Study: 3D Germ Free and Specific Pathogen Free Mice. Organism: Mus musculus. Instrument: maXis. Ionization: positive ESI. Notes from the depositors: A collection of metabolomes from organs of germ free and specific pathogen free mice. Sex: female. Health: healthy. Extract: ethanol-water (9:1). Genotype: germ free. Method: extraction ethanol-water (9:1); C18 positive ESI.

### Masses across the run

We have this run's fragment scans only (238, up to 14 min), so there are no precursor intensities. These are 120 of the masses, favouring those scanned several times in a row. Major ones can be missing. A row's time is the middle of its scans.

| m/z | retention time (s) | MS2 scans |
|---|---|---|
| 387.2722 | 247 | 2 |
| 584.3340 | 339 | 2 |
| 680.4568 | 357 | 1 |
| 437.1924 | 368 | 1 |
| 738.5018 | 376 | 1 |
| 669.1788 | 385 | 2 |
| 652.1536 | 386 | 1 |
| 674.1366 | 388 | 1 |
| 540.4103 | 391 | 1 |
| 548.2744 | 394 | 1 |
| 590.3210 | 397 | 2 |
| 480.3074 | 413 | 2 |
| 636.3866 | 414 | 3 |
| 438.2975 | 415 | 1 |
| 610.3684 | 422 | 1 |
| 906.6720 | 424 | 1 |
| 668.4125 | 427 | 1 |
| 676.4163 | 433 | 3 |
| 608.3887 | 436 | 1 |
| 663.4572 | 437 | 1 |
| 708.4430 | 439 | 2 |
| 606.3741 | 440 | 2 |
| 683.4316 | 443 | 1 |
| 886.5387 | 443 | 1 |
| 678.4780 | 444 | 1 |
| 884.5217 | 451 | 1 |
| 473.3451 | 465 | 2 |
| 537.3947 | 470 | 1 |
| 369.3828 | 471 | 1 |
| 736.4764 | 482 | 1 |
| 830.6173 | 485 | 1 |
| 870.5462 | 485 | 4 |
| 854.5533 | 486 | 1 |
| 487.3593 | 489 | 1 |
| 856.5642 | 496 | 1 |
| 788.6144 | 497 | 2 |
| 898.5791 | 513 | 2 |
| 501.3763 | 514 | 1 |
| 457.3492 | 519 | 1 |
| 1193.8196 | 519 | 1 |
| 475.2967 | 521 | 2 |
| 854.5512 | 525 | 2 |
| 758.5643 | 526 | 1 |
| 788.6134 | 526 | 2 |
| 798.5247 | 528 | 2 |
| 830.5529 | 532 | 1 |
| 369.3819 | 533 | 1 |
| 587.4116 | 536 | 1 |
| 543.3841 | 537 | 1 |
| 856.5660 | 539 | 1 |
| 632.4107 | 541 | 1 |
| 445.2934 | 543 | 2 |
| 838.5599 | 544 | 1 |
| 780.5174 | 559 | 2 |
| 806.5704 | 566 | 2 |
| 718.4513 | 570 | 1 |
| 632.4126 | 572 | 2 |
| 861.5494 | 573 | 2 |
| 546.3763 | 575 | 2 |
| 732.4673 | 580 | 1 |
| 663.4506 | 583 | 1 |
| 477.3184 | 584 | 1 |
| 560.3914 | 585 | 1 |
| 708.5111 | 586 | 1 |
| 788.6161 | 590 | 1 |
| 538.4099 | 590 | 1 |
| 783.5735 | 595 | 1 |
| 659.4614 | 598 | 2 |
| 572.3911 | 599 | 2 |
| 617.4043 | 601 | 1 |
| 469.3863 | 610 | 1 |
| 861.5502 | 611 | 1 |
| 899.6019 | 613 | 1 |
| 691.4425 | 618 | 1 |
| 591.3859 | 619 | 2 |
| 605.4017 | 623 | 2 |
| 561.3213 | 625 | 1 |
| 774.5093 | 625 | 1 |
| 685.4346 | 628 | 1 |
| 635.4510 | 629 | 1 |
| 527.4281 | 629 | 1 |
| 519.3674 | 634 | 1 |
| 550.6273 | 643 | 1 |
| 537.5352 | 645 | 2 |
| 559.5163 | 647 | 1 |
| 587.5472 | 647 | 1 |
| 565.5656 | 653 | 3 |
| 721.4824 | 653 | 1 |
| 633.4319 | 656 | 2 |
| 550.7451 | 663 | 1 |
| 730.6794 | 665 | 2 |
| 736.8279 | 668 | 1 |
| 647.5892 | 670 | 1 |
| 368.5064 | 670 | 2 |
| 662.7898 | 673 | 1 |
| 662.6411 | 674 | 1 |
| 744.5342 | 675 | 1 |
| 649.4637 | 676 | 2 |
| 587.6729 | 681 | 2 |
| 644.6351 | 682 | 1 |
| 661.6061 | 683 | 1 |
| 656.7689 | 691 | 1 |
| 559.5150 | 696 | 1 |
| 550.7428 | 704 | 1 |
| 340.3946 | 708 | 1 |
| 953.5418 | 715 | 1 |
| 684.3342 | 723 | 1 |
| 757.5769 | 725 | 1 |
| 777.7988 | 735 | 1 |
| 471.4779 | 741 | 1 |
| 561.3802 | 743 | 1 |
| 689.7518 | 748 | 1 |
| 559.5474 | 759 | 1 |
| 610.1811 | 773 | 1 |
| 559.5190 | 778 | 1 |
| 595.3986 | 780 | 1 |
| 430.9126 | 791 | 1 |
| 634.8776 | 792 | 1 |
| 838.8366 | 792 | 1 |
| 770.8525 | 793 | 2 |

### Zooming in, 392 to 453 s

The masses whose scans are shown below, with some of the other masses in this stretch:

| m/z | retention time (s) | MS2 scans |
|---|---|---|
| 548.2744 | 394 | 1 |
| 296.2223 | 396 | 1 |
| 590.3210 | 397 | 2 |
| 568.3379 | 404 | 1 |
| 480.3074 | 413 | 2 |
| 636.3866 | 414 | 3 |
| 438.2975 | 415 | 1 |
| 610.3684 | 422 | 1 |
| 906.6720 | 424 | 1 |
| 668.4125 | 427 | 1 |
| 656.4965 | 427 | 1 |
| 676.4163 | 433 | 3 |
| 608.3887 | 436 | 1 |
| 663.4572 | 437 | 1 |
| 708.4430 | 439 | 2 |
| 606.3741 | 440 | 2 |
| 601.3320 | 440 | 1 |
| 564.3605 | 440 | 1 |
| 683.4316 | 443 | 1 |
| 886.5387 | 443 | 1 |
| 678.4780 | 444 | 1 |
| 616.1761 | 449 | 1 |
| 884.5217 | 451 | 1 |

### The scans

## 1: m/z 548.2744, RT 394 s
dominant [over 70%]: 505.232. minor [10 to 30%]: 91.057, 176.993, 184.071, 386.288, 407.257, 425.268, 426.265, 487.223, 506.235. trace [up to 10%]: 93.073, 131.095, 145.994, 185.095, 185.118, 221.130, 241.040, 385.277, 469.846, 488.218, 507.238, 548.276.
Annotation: Best ion formula, uncertain: C27H44NNaO7P+. Another ion of the same compound would help confirm this.
Fragment ions:
  176.993 = C3H7NaO5P+
  185.095 = C6H18O4P+
  185.118 = C10H17O3+
  426.265 = C26H36NO4+
  487.223 = C25H37NaO6P+ loss of C2H7NO
  488.218 = C24H36NNaO6P+ loss of C3H8O
  505.232 = C25H39NaO7P+ loss of C2H5N
  548.276 = C27H44NNaO7P+ (precursor)

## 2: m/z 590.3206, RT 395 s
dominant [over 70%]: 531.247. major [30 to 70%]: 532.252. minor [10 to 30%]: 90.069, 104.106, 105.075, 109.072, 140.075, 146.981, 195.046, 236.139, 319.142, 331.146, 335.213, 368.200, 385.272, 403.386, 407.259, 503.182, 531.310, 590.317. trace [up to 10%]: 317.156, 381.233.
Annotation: Tentatively the lipid LPC 22:6 (C30H50NO7P, [M+Na]+).
Fragment ions:
  104.106 = C5H14NO+
  146.981 = C2H5NaO4P+
  331.146 = C19H24O3P+
  368.200 = C19H31NO4P+
  407.259 = C27H35O3+
  531.247 = C27H41NaO7P+ loss of C3H9N
  590.317 = C30H50NNaO7P+ (precursor)

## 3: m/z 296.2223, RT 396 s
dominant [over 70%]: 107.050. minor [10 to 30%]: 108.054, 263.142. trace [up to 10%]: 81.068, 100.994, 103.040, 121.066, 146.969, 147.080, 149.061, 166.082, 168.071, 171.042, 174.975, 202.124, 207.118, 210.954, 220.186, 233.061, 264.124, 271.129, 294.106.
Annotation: Ion formula C17H30NO3+; adduct and structure open. This scan alone may not settle the call.
Fragment ions:
  103.040 = C4H7O3+
  107.050 = C7H7O+
  147.080 = C10H11O+
  149.061 = C9H9O2+

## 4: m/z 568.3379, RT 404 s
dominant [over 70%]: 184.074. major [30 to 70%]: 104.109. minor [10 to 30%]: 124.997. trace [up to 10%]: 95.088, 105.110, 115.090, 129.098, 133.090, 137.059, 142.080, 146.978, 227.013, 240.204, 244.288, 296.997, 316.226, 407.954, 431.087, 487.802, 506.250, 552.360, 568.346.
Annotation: Tentatively the lipid LPC 22:6 (C30H50NO7P, [M+H]+).
Fragment ions:
  137.059 = C8H9O2+
  184.074 = C5H15NO4P+
  316.226 = C20H30NO2+
  568.346 = C30H51NO7P+ (precursor)

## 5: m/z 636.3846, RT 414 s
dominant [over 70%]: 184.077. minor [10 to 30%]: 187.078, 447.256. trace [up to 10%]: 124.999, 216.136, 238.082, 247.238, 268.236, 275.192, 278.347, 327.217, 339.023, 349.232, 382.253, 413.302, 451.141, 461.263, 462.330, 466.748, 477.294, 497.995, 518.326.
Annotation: Best ion formula, uncertain: C31H59NO10P+.
Fragment ions:
  184.077 = C12H10NO+
  327.217 = C18H31O5+
  413.302 = C20H46O6P+
  518.326 = C26H49NO7P+

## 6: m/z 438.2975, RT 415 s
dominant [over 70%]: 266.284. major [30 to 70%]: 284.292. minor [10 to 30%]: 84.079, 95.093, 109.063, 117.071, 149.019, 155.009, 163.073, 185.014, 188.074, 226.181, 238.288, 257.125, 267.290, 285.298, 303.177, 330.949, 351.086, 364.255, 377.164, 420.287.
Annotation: Tentatively the lipid LPE O-16:1 (C21H44NO6P, [M+H]+).

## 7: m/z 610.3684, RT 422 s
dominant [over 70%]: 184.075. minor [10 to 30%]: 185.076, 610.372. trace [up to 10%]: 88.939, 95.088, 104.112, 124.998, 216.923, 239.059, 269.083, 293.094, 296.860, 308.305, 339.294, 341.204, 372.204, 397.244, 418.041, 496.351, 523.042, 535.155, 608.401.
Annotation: Best ion formula, uncertain: C29H57NO10P+. Likely class: Glycerophospholipids.
Fragment ions:
  184.075 = C12H10NO+
  293.094 = C15H18O4P+
  610.372 = C29H57NO10P+ (precursor)

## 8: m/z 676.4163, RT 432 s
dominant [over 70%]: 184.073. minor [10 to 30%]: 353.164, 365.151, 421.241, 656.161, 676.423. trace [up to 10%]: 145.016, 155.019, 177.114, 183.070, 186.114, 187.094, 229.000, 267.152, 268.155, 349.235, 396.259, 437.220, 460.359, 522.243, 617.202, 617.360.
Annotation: Probably PS 28:2, C34H62NO10P, as [M+H]+.
Fragment ions:
  184.073 = C5H15NO4P+
  268.155 = C14H22NO4+
  353.164 = C21H23NO4+•
  365.151 = C19H26O5P+
  460.359 = C32H46NO+
  676.423 = C34H63NO10P+ (precursor)

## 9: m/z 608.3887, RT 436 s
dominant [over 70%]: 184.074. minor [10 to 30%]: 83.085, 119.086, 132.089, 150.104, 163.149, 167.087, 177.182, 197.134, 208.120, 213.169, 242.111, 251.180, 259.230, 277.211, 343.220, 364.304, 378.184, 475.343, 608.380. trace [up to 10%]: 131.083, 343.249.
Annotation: Best ion formula, uncertain: C30H59NO9P+. This scan alone may not settle the call.
Fragment ions:
  83.085 = C6H11+
  119.086 = C9H11+
  163.149 = C12H19+
  184.074 = C5H15NO4P+
  197.134 = C15H17+
  251.180 = C19H23+
  259.230 = C18H29N+•
  343.249 = C19H35O5+
  364.304 = C19H42NO5+
  475.343 = C29H47O5+

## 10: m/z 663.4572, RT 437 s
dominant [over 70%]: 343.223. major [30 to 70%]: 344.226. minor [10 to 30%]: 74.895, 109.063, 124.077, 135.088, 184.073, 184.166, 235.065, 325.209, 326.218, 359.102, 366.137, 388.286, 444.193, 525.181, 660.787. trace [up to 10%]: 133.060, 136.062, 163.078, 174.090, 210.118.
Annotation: Ion formula C40H64NaO6+; adduct and structure open. This scan alone may not settle the call.

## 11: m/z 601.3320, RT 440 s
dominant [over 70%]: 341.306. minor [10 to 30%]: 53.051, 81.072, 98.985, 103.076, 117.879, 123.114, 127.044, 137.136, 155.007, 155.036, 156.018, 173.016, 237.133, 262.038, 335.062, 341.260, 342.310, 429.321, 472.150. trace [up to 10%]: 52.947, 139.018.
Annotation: Tentatively the lipid LPI 18:0 (C27H53O12P, [M+H]+). This scan alone may not settle the call.
Fragment ions:
  98.985 = H4O4P+
  103.076 = C5H11O2+
  237.133 = C10H21O6+
  262.038 = C13H11O4P+•
  341.306 = C21H41O3+
  429.321 = C24H45O6+

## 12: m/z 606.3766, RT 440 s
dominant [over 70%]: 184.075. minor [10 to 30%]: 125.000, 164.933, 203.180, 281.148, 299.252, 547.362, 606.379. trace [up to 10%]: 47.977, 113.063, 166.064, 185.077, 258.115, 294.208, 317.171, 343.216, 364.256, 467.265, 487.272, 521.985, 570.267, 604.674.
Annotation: Tentatively the lipid PC 22:2;O (C30H56NO9P, [M+H]+). This scan alone may not settle the call.
Fragment ions:
  125.000 = C2H6O4P+
  166.064 = C12H8N+
  203.180 = C15H23+
  317.171 = C12H30O7P+
  606.379 = C30H57NO9P+ (precursor)

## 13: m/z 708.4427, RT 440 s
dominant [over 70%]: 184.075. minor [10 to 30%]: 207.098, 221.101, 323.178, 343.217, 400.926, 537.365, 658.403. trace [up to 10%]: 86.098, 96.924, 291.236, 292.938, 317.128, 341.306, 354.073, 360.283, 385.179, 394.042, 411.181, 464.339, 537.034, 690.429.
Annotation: Candidate ion formulas, none certain: C37H62N3O10+ 0.32.

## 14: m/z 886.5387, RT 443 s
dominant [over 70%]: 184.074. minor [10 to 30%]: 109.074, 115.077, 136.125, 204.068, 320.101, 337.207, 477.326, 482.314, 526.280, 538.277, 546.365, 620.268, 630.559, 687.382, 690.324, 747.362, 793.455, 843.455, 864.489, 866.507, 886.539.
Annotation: Best ion formula, uncertain: C46H81NO13P+. This scan alone may not settle the call.
Fragment ions:
  184.074 = C5H15NO4P+
  320.101 = C13H21O7P+•
  482.314 = C26H44NO7+
  526.280 = C23H45NO10P+
  538.277 = C24H45NO10P+
  546.365 = C28H52NO9+
  690.324 = C32H53NO13P+
Structure candidates for C46H80NO13P [M+H]+, most likely first:
  0.05 CCCCCC(O)C=CC1OC(O)CC(O)C1CC=CCCCC(=O)OC(COC(=O)CCCCCCCCc1oc(CCC)c(C)c1C)COP(=O)([O-])OCC[N+](C)(C)C
  0.05 CCCCCC(O)C=CC1OC(O)CC(O)C1CC=CCCCC(=O)OCC(COP(=O)([O-])OCC[N+](C)(C)C)OC(=O)CCCCCCCCc1oc(CCC)c(C)c1C
  0.90 something else

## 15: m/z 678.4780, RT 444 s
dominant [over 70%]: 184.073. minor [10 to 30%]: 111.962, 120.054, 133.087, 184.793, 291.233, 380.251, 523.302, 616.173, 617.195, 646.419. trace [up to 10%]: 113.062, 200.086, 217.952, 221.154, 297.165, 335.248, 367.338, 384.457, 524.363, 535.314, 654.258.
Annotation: No confident match or formula.

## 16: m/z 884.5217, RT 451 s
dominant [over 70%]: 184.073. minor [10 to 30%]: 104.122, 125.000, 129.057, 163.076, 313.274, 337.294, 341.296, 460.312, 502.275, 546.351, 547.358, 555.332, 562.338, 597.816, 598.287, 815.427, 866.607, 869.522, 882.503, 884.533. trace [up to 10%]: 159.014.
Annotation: Best ion formula, uncertain: C44H80NNaO13P+. Another ion of the same compound would help confirm this.
Fragment ions:
  129.057 = C9H7N+•
  163.076 = C10H11O2+
  313.274 = C19H37O3+
  884.533 = C44H80NNaO13P+ (precursor)

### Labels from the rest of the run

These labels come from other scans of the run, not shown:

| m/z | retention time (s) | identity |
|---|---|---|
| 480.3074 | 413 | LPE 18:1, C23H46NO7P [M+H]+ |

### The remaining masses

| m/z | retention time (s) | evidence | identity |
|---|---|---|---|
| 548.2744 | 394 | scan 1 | tentatively C27H44NNaO7P+ |
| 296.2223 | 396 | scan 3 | probably C17H30NO3+ |
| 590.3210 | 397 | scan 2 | tentatively LPC 22:6, C30H50NO7P [M+Na]+ |
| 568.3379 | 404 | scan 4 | tentatively LPC 22:6, C30H50NO7P [M+H]+ |
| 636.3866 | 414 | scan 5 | tentatively C31H59NO10P+ |
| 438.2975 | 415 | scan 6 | tentatively LPE O-16:1, C21H44NO6P [M+H]+ |
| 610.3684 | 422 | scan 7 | tentatively C29H57NO10P+ |
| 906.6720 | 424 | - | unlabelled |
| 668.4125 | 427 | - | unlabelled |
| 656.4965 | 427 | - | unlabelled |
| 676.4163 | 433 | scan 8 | likely PS 28:2, C34H62NO10P [M+H]+ |
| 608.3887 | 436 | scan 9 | tentatively C30H59NO9P+ |
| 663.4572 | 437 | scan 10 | probably C40H64NaO6+ |
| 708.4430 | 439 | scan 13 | unlabelled |
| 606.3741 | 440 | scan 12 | tentatively PC 22:2;O, C30H56NO9P [M+H]+ |
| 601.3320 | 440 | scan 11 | tentatively LPI 18:0, C27H53O12P [M+H]+ |
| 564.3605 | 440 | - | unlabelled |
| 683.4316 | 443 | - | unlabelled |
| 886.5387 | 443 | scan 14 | tentatively C46H81NO13P+ |
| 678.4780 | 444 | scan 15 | unlabelled |
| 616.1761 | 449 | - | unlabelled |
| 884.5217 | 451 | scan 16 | tentatively C44H80NNaO13P+ |